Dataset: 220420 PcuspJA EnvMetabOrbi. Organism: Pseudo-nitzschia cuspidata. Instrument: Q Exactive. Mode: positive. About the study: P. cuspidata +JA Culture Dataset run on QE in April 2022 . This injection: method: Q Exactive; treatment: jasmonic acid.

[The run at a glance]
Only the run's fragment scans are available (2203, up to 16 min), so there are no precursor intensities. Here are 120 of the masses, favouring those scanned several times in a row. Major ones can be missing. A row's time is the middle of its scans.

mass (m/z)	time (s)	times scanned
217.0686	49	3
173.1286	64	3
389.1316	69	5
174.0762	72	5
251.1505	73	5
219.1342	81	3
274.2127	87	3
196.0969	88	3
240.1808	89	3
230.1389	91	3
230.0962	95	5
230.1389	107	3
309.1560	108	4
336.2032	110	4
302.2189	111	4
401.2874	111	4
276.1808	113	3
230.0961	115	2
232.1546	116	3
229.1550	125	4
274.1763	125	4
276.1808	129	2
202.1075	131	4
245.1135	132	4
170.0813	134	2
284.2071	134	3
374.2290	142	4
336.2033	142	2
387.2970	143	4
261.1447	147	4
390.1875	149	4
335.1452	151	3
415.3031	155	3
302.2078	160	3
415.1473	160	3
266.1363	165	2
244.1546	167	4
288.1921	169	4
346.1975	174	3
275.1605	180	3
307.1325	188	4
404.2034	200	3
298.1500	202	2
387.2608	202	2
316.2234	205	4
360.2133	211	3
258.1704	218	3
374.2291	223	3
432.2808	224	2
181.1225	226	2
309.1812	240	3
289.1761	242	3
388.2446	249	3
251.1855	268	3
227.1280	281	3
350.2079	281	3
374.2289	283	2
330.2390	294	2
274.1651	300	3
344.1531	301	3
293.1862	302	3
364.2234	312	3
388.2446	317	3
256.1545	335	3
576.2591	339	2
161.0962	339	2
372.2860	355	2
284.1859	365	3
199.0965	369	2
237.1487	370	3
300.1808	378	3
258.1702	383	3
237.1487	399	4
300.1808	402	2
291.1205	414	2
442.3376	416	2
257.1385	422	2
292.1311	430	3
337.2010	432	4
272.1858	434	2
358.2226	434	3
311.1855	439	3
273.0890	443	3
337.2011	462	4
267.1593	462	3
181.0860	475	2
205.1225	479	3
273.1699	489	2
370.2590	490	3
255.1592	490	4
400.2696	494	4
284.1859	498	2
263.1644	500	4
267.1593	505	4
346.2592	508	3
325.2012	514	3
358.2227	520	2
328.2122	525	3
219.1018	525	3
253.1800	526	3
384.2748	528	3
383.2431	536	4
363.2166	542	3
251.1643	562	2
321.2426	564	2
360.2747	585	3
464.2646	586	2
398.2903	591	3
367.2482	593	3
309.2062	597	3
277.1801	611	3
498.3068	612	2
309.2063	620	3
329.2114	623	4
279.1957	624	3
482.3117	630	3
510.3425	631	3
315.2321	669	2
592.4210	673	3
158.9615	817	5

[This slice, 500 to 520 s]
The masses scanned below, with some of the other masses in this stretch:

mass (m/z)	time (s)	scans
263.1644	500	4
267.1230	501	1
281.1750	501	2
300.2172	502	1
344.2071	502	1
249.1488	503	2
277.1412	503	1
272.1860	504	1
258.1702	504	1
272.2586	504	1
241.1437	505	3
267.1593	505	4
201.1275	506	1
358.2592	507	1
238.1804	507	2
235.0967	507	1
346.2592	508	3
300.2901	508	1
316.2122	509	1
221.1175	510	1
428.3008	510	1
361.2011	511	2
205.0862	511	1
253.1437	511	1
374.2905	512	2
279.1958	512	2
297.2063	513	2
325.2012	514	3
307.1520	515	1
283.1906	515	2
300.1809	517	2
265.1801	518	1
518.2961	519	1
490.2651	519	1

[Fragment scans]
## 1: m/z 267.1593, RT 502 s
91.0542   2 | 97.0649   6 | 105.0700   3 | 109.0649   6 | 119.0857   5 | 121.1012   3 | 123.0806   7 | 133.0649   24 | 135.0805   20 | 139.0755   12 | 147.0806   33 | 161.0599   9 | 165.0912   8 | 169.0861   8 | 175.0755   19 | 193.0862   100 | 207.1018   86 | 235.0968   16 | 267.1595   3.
Ion C15H23O4+, likely [M+H]+ of C15H22O4; structure open.
Peaks:
- m/z 267.1595 precursor
- m/z 207.1018 C12H15O3+
- m/z 193.0862 C11H13O3+
- m/z 169.0861 C9H13O3+
- m/z 165.0912 C10H13O2+
- m/z 147.0806 C10H11O+
- m/z 139.0755 C8H11O2+
- m/z 135.0805 C9H11O+
- m/z 133.0649 C9H9O+
- m/z 119.0857 C9H11+
- m/z 109.0649 C7H9O+
- m/z 97.0649 C6H9O+

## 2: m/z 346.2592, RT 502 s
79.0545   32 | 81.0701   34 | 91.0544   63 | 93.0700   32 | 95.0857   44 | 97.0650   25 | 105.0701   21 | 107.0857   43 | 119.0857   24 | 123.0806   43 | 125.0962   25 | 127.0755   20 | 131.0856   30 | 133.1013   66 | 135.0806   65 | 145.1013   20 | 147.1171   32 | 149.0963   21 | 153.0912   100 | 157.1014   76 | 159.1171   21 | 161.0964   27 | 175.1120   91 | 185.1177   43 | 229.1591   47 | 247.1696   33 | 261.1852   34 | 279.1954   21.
Composition C18H36NO5+; not identified further.
Peaks:
- m/z 279.1954 C17H27O3+
- m/z 261.1852 C17H25O2+
- m/z 247.1696 C16H23O2+
- m/z 229.1591 C16H21O+
- m/z 185.1177 C10H17O3+
- m/z 175.1120 C12H15O+
- m/z 161.0964 C11H13O+
- m/z 159.1171 C12H15+
- m/z 157.1014 C12H13+
- m/z 153.0912 C9H13O2+
- m/z 149.0963 C10H13O+
- m/z 147.1171 C11H15+
- m/z 145.1013 C11H13+
- m/z 135.0806 C9H11O+
- m/z 131.0856 C10H11+
- m/z 127.0755 C7H11O2+
- m/z 125.0962 C8H13O+
- m/z 119.0857 C9H11+
- m/z 107.0857 C8H11+
- m/z 105.0701 C8H9+
- m/z 97.0650 C6H9O+
- m/z 95.0857 C7H11+
- m/z 93.0700 C7H9+
- m/z 91.0544 C7H7+
- m/z 81.0701 C6H9+
- m/z 79.0545 C6H7+

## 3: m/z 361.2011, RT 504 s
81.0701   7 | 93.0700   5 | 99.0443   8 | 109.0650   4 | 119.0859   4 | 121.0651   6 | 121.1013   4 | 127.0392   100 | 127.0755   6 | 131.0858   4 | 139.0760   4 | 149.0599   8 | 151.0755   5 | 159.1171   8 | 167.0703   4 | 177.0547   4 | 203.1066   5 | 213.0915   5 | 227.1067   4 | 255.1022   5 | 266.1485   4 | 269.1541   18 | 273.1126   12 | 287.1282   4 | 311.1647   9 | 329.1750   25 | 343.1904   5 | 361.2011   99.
Ion C21H29O5+, likely [M+H]+ of C21H28O5; structure open.
Peaks:
- m/z 361.2011 precursor
- m/z 343.1904 C21H27O4+
- m/z 329.1750 C20H25O4+
- m/z 311.1647 C20H23O3+
- m/z 287.1282 C17H19O4+
- m/z 273.1126 C16H17O4+
- m/z 269.1541 C18H21O2+
- m/z 227.1067 C15H15O2+
- m/z 213.0915 C14H13O2+
- m/z 203.1066 C13H15O2+
- m/z 177.0547 C10H9O3+
- m/z 159.1171 C12H15+
- m/z 151.0755 C9H11O2+
- m/z 149.0599 C9H9O2+
- m/z 139.0760 C8H11O2+
- m/z 131.0858 C10H11+
- m/z 127.0755 C7H11O2+
- m/z 127.0392 C6H7O3+
- m/z 121.0651 C8H9O+
- m/z 109.0650 C7H9O+
- m/z 99.0443 C5H7O2+
- m/z 93.0700 C7H9+
- m/z 81.0701 C6H9+

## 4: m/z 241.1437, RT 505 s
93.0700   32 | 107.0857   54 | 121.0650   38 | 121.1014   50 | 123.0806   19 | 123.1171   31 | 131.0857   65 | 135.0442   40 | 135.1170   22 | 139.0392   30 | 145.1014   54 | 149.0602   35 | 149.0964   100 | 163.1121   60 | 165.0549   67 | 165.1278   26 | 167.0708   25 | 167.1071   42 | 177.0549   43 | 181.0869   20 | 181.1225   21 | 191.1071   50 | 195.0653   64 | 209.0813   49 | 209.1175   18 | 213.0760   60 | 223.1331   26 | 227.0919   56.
Ion C13H21O4+, likely [M+H]+ of C13H20O4; structure open.
Chance of each structure for C13H20O4 [M+H]+:
- methyl tuberonate, COC(=O)CC1CCC(=O)C1CC=CCCO (29%)
- Zopfiellin B, COC(=O)CCC(C)C1=CC(=O)C(C)(O)CC1 (5%)
- not listed (66%)
Peaks:
- m/z 223.1331 C13H19O3+
- m/z 209.1175 C12H17O3+
- m/z 191.1071 C12H15O2+
- m/z 181.1225 C11H17O2+
- m/z 181.0869 C10H13O3+
- m/z 167.1071 C10H15O2+
- m/z 167.0708 C9H11O3+
- m/z 165.1278 C11H17O+
- m/z 163.1121 C11H15O+
- m/z 149.0964 C10H13O+
- m/z 145.1014 C11H13+
- m/z 139.0392 C7H7O3+
- m/z 135.1170 C10H15+
- m/z 131.0857 C10H11+
- m/z 123.1171 C9H15+
- m/z 121.0650 C8H9O+
- m/z 107.0857 C8H11+
- m/z 93.0700 C7H9+

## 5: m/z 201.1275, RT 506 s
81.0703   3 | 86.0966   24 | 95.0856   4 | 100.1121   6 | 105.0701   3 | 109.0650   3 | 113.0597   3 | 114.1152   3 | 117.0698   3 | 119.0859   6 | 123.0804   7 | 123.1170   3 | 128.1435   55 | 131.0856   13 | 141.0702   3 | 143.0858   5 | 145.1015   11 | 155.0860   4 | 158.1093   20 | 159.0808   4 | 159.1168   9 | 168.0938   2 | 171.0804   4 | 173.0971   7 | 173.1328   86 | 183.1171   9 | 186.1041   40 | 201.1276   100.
Precursor loses H2O to 183.1171, CO to 173.1328, C2H2O to 159.1168. By mass alone: 173.1328 C13H17+, 159.1168 C12H15+, 145.1015 C11H13+, 143.0858 C11H11+, 131.0856 C10H11+, 128.1435 C8H18N+, 119.0859 C9H11+. No confident formula. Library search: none.

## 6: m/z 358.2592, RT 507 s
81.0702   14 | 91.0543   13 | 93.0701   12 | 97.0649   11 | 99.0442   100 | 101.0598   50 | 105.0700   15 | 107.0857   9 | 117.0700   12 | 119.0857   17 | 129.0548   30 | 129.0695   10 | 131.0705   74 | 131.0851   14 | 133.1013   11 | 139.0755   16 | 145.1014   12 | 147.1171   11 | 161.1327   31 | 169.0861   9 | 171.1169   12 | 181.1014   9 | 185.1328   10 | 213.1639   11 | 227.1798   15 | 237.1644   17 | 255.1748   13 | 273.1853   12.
Ion C19H36NO5+, likely [M+NH4]+ of C19H32O5; structure open.
Peaks:
- m/z 273.1853 C18H25O2+
- m/z 255.1748 C18H23O+
- m/z 227.1798 C17H23+
- m/z 213.1639 C16H21+
- m/z 185.1328 C14H17+
- m/z 181.1014 C14H13+
- m/z 171.1169 C13H15+
- m/z 169.0861 C9H13O3+
- m/z 161.1327 C12H17+
- m/z 147.1171 C11H15+
- m/z 145.1014 C11H13+
- m/z 139.0755 C8H11O2+
- m/z 131.0851 C10H11+
- m/z 131.0705 C6H11O3+
- m/z 129.0695 C10H9+
- m/z 129.0548 C6H9O3+
- m/z 119.0857 C9H11+
- m/z 117.0700 C9H9+
- m/z 107.0857 C8H11+
- m/z 105.0700 C8H9+
- m/z 101.0598 C5H9O2+
- m/z 99.0442 C5H7O2+
- m/z 97.0649 C6H9O+
- m/z 93.0701 C7H9+
- m/z 91.0543 C7H7+
- m/z 81.0702 C6H9+

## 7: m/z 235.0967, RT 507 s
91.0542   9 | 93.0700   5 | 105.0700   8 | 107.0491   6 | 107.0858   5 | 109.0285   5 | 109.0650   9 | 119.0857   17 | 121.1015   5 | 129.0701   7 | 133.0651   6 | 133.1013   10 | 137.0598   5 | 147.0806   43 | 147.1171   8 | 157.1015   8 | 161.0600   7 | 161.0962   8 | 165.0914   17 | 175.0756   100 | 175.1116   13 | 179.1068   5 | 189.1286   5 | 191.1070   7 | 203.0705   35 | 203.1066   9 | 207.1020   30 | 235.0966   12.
Composition C13H15O4+; not identified further.
Peaks:
- m/z 235.0966 precursor
- m/z 207.1020 C12H15O3+
- m/z 203.0705 C12H11O3+
- m/z 191.1070 C12H15O2+
- m/z 179.1068 C11H15O2+
- m/z 175.0756 C11H11O2+
- m/z 165.0914 C10H13O2+
- m/z 161.0962 C11H13O+
- m/z 161.0600 C10H9O2+
- m/z 157.1015 C12H13+
- m/z 147.1171 C11H15+
- m/z 147.0806 C10H11O+
- m/z 137.0598 C8H9O2+
- m/z 133.0651 C9H9O+
- m/z 129.0701 C10H9+
- m/z 119.0857 C9H11+
- m/z 109.0650 C7H9O+
- m/z 109.0285 C6H5O2+
- m/z 107.0858 C8H11+
- m/z 107.0491 C7H7O+
- m/z 105.0700 C8H9+
- m/z 93.0700 C7H9+
- m/z 91.0542 C7H7+

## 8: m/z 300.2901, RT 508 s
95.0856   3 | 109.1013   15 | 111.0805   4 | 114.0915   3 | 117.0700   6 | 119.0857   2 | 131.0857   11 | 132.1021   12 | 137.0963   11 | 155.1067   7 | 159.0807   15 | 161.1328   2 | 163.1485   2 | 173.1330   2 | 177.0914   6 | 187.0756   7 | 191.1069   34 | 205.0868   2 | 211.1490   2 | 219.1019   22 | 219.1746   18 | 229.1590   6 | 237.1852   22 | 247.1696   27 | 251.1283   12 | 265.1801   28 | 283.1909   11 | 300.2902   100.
Ion formula probably C18H38NO2+. Some main peaks are unassigned, so the spectrum may be mixed.

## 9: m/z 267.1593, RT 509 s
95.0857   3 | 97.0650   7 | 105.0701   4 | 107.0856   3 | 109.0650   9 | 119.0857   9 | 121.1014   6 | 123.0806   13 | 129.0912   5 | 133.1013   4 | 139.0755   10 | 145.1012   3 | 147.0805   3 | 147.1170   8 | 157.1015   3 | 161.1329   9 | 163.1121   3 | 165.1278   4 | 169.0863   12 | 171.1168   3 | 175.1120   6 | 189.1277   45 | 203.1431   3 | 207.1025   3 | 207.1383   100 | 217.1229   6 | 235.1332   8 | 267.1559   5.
Composition C15H23O4+; not identified further.
Peaks:
- m/z 235.1332 C14H19O3+
- m/z 217.1229 C14H17O2+
- m/z 207.1383 C13H19O2+
- m/z 189.1277 C13H17O+
- m/z 175.1120 C12H15O+
- m/z 169.0863 C9H13O3+
- m/z 165.1278 C11H17O+
- m/z 161.1329 C12H17+
- m/z 147.1170 C11H15+
- m/z 139.0755 C8H11O2+
- m/z 129.0912 C7H13O2+
- m/z 119.0857 C9H11+
- m/z 109.0650 C7H9O+
- m/z 105.0701 C8H9+
- m/z 97.0650 C6H9O+

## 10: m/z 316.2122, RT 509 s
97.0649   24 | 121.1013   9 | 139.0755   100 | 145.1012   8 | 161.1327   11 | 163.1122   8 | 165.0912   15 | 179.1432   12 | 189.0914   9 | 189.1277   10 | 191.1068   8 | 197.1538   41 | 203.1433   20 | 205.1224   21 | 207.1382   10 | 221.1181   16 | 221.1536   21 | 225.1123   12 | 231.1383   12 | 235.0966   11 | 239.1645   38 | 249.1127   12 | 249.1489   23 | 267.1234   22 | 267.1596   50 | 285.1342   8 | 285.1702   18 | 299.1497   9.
Ion C16H30NO5+, likely [M+NH4]+ of C16H26O5; structure open.
Peaks:
- m/z 285.1702 C15H25O5+
- m/z 267.1596 C15H23O4+
- m/z 249.1489 C15H21O3+
- m/z 239.1645 C14H23O3+
- m/z 231.1383 C15H19O2+
- m/z 221.1536 C14H21O2+
- m/z 221.1181 C13H17O3+
- m/z 207.1382 C13H19O2+
- m/z 205.1224 C13H17O2+
- m/z 203.1433 C14H19O+
- m/z 197.1538 C12H21O2+
- m/z 189.1277 C13H17O+
- m/z 179.1432 C12H19O+
- m/z 165.0912 C10H13O2+
- m/z 163.1122 C11H15O+
- m/z 161.1327 C12H17+
- m/z 145.1012 C11H13+
- m/z 139.0755 C8H11O2+
- m/z 97.0649 C6H9O+

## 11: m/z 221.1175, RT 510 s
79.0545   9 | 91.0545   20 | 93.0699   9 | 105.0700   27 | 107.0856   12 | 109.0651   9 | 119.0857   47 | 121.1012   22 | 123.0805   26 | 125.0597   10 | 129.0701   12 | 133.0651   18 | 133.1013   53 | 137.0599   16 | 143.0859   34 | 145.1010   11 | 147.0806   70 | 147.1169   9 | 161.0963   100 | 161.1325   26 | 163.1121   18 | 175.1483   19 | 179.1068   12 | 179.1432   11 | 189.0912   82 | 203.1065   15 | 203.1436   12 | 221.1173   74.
Composition C13H17O3+; not identified further.
Peaks:
- m/z 221.1173 precursor
- m/z 203.1065 C13H15O2+
- m/z 189.0912 C12H13O2+
- m/z 179.1068 C11H15O2+
- m/z 163.1121 C11H15O+
- m/z 161.0963 C11H13O+
- m/z 147.1169 C11H15+
- m/z 147.0806 C10H11O+
- m/z 145.1010 C11H13+
- m/z 143.0859 C11H11+
- m/z 137.0599 C8H9O2+
- m/z 133.0651 C9H9O+
- m/z 129.0701 C10H9+
- m/z 125.0597 C7H9O2+
- m/z 119.0857 C9H11+
- m/z 109.0651 C7H9O+
- m/z 107.0856 C8H11+
- m/z 105.0700 C8H9+
- m/z 93.0699 C7H9+
- m/z 91.0545 C7H7+
- m/z 79.0545 C6H7+

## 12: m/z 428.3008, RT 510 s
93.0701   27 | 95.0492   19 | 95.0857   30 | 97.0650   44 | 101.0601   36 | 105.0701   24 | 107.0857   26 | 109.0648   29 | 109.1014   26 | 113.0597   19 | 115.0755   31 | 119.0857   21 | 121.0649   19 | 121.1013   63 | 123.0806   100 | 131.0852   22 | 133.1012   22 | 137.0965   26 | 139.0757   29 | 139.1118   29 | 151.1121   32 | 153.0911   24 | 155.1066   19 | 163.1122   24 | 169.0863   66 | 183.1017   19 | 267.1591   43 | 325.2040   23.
Ion C23H42NO6+, likely [M+NH4]+ of C23H38O6; structure open.
Peaks:
- m/z 267.1591 C15H23O4+
- m/z 183.1017 C10H15O3+
- m/z 169.0863 C9H13O3+
- m/z 163.1122 C11H15O+
- m/z 155.1066 C9H15O2+
- m/z 153.0911 C9H13O2+
- m/z 151.1121 C10H15O+
- m/z 139.1118 C9H15O+
- m/z 139.0757 C8H11O2+
- m/z 137.0965 C9H13O+
- m/z 131.0852 C10H11+
- m/z 121.0649 C8H9O+
- m/z 119.0857 C9H11+
- m/z 115.0755 C6H11O2+
- m/z 113.0597 C6H9O2+
- m/z 109.1014 C8H13+
- m/z 109.0648 C7H9O+
- m/z 107.0857 C8H11+
- m/z 105.0701 C8H9+
- m/z 101.0601 C5H9O2+
- m/z 97.0650 C6H9O+
- m/z 95.0857 C7H11+
- m/z 95.0492 C6H7O+
- m/z 93.0701 C7H9+

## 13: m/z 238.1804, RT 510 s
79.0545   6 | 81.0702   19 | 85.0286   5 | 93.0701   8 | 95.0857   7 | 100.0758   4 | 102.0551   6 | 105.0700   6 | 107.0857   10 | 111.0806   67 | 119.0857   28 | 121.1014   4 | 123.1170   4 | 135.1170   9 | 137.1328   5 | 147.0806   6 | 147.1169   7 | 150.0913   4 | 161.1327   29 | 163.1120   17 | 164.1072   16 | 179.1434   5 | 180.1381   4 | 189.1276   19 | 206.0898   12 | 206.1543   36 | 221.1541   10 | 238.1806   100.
Composition C14H24NO2+; not identified further.
Peaks:
- m/z 238.1806 precursor
- m/z 221.1541 C14H21O2+
- m/z 206.1543 C13H20NO+
- m/z 189.1276 C13H17O+
- m/z 180.1381 C11H18NO+
- m/z 179.1434 C12H19O+
- m/z 164.1072 C10H14NO+
- m/z 163.1120 C11H15O+
- m/z 161.1327 C12H17+
- m/z 150.0913 C9H12NO+
- m/z 147.1169 C11H15+
- m/z 137.1328 C10H17+
- m/z 135.1170 C10H15+
- m/z 123.1170 C9H15+
- m/z 119.0857 C9H11+
- m/z 111.0806 C7H11O+
- m/z 107.0857 C8H11+
- m/z 105.0700 C8H9+
- m/z 102.0551 C4H8NO2+
- m/z 100.0758 C5H10NO+
- m/z 95.0857 C7H11+
- m/z 93.0701 C7H9+
- m/z 85.0286 C4H5O2+
- m/z 81.0702 C6H9+
- m/z 79.0545 C6H7+

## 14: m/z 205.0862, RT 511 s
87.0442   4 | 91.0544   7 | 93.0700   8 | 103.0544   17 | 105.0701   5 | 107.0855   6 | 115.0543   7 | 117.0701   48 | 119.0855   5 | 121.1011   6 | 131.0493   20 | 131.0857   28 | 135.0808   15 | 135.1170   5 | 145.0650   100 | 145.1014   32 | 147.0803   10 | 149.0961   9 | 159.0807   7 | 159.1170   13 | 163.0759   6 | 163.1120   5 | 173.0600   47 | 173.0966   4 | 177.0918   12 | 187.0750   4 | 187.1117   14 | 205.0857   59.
Composition C12H13O3+; not identified further.
Peaks:
- m/z 205.0857 precursor
- m/z 187.0750 C12H11O2+
- m/z 177.0918 C11H13O2+
- m/z 173.0600 C11H9O2+
- m/z 163.0759 C10H11O2+
- m/z 159.0807 C11H11O+
- m/z 149.0961 C10H13O+
- m/z 147.0803 C10H11O+
- m/z 145.0650 C10H9O+
- m/z 135.0808 C9H11O+
- m/z 131.0857 C10H11+
- m/z 131.0493 C9H7O+
- m/z 119.0855 C9H11+
- m/z 117.0701 C9H9+
- m/z 115.0543 C9H7+
- m/z 107.0855 C8H11+
- m/z 105.0701 C8H9+
- m/z 103.0544 C8H7+
- m/z 93.0700 C7H9+
- m/z 91.0544 C7H7+
- m/z 87.0442 C4H7O2+

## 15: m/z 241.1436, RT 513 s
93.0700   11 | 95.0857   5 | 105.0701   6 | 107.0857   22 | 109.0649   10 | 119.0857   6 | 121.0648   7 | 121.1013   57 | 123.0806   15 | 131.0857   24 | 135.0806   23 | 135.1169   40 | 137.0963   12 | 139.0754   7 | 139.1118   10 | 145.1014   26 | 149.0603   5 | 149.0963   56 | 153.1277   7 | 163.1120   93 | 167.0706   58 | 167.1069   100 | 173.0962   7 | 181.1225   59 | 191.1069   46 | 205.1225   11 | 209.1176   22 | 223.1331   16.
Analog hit: Methyl jasmonate | CCC=CCC1C(=O)CCC1CC(=O)OC | [M+H]+ | delta +15.9949 | +O. That gives C13H20O4 ([M+H]+). The link is tentative.
Peaks:
- m/z 223.1331 C13H19O3+
- m/z 209.1176 C12H17O3+
- m/z 205.1225 C13H17O2+
- m/z 191.1069 C12H15O2+
- m/z 181.1225 C11H17O2+
- m/z 167.1069 C10H15O2+
- m/z 167.0706 C9H11O3+
- m/z 163.1120 C11H15O+
- m/z 149.0963 C10H13O+
- m/z 139.1118 C9H15O+
- m/z 139.0754 C8H11O2+
- m/z 137.0963 C9H13O+
- m/z 135.0806 C9H11O+
- m/z 131.0857 C10H11+
- m/z 121.0648 C8H9O+
- m/z 119.0857 C9H11+
- m/z 109.0649 C7H9O+
- m/z 107.0857 C8H11+
- m/z 105.0701 C8H9+
- m/z 95.0857 C7H11+
- m/z 93.0700 C7H9+

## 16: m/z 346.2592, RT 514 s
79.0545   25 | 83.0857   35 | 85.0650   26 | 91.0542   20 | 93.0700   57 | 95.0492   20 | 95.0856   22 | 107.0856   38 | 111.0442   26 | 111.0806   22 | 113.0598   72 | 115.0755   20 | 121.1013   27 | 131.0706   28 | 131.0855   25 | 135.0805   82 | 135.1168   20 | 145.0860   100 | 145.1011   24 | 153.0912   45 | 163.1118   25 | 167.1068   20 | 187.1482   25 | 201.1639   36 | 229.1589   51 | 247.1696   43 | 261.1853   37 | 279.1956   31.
Composition C18H36NO5+; not identified further.
Peaks:
- m/z 279.1956 C17H27O3+
- m/z 261.1853 C17H25O2+
- m/z 247.1696 C16H23O2+
- m/z 229.1589 C16H21O+
- m/z 201.1639 C15H21+
- m/z 187.1482 C14H19+
- m/z 167.1068 C10H15O2+
- m/z 163.1118 C11H15O+
- m/z 153.0912 C9H13O2+
- m/z 145.1011 C11H13+
- m/z 145.0860 C7H13O3+
- m/z 135.1168 C10H15+
- m/z 135.0805 C9H11O+
- m/z 131.0855 C10H11+
- m/z 131.0706 C6H11O3+
- m/z 115.0755 C6H11O2+
- m/z 113.0598 C6H9O2+
- m/z 111.0806 C7H11O+
- m/z 111.0442 C6H7O2+
- m/z 107.0856 C8H11+
- m/z 95.0856 C7H11+
- m/z 95.0492 C6H7O+
- m/z 93.0700 C7H9+
- m/z 91.0542 C7H7+
- m/z 85.0650 C5H9O+
- m/z 83.0857 C6H11+
- m/z 79.0545 C6H7+

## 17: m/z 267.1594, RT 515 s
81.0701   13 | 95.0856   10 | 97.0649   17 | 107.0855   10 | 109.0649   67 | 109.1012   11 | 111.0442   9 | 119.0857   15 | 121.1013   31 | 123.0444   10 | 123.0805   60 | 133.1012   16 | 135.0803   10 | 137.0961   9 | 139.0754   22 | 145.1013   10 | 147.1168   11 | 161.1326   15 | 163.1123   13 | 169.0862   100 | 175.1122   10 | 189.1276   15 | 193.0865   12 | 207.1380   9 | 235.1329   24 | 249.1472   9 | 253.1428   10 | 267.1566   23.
Composition C15H23O4+; not identified further.
Peaks:
- m/z 267.1566 precursor
- m/z 253.1428 C14H21O4+
- m/z 235.1329 C14H19O3+
- m/z 207.1380 C13H19O2+
- m/z 193.0865 C11H13O3+
- m/z 189.1276 C13H17O+
- m/z 175.1122 C12H15O+
- m/z 169.0862 C9H13O3+
- m/z 163.1123 C11H15O+
- m/z 161.1326 C12H17+
- m/z 147.1168 C11H15+
- m/z 145.1013 C11H13+
- m/z 139.0754 C8H11O2+
- m/z 137.0961 C9H13O+
- m/z 135.0803 C9H11O+
- m/z 123.0444 C7H7O2+
- m/z 119.0857 C9H11+
- m/z 111.0442 C6H7O2+
- m/z 109.1012 C8H13+
- m/z 109.0649 C7H9O+
- m/z 107.0855 C8H11+
- m/z 97.0649 C6H9O+
- m/z 95.0856 C7H11+
- m/z 81.0701 C6H9+

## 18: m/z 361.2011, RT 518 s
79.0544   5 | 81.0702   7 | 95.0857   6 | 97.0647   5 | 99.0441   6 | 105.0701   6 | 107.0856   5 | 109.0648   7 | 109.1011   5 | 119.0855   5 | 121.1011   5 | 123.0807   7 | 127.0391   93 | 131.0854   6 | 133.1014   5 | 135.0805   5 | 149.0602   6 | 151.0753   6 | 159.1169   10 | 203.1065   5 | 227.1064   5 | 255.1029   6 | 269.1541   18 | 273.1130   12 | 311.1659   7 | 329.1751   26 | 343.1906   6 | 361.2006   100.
Ion C21H29O5+, likely [M+H]+ of C21H28O5; structure open.
Peaks:
- m/z 361.2006 precursor
- m/z 343.1906 C21H27O4+
- m/z 329.1751 C20H25O4+
- m/z 273.1130 C16H17O4+
- m/z 269.1541 C18H21O2+
- m/z 227.1064 C15H15O2+
- m/z 203.1065 C13H15O2+
- m/z 159.1169 C12H15+
- m/z 151.0753 C9H11O2+
- m/z 149.0602 C9H9O2+
- m/z 135.0805 C9H11O+
- m/z 131.0854 C10H11+
- m/z 127.0391 C6H7O3+
- m/z 119.0855 C9H11+
- m/z 109.1011 C8H13+
- m/z 109.0648 C7H9O+
- m/z 107.0856 C8H11+
- m/z 105.0701 C8H9+
- m/z 99.0441 C5H7O2+
- m/z 97.0647 C6H9O+
- m/z 95.0857 C7H11+
- m/z 81.0702 C6H9+
- m/z 79.0544 C6H7+

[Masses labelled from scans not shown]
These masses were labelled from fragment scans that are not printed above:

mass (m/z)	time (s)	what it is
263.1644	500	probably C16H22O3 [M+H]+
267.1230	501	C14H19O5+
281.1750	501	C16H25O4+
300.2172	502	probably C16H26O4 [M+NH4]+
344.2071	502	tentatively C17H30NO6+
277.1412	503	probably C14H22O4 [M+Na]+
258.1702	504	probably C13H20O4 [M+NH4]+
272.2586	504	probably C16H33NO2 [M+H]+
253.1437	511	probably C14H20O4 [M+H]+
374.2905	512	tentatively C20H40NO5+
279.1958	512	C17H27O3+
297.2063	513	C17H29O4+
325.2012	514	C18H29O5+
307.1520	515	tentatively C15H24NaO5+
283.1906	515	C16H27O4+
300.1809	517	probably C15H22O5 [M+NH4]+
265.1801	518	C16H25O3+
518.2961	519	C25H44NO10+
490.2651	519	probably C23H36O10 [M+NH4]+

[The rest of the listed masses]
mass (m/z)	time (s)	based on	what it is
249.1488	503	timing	probably [M+H-H2O]+ of the molecule that gives 267.1593 (C15H22O4)
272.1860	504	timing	probably [M+NH4]+ of the molecule that gives 277.1412 (C14H22O4)
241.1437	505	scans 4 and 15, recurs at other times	probably C13H20O4 [M+H]+ (perhaps background, or a peak's tail)
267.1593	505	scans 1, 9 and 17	probably C15H22O4 [M+H]+
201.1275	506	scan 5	no label
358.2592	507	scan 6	probably C19H32O5 [M+NH4]+
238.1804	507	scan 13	C14H24NO2+
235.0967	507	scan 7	C13H15O4+
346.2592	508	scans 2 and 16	C18H36NO5+
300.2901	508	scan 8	tentatively C18H38NO2+ (the spectrum may be mixed)
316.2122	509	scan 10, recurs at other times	probably C16H26O5 [M+NH4]+ (perhaps background, or a peak's tail)
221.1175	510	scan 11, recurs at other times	C13H17O3+ (perhaps background, or a peak's tail)
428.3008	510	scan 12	probably C23H38O6 [M+NH4]+
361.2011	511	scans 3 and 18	probably C21H28O5 [M+H]+
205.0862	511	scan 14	C12H13O3+

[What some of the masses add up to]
- At 503 s, 2 masses probably come from one molecule, C14H22O4: 277.1412 [M+Na]+ and 272.1860 [M+NH4]+.
- At 505 s, 2 masses probably come from one molecule, C15H22O4: 267.1593 [M+H]+ and 249.1488 [M+H-H2O]+.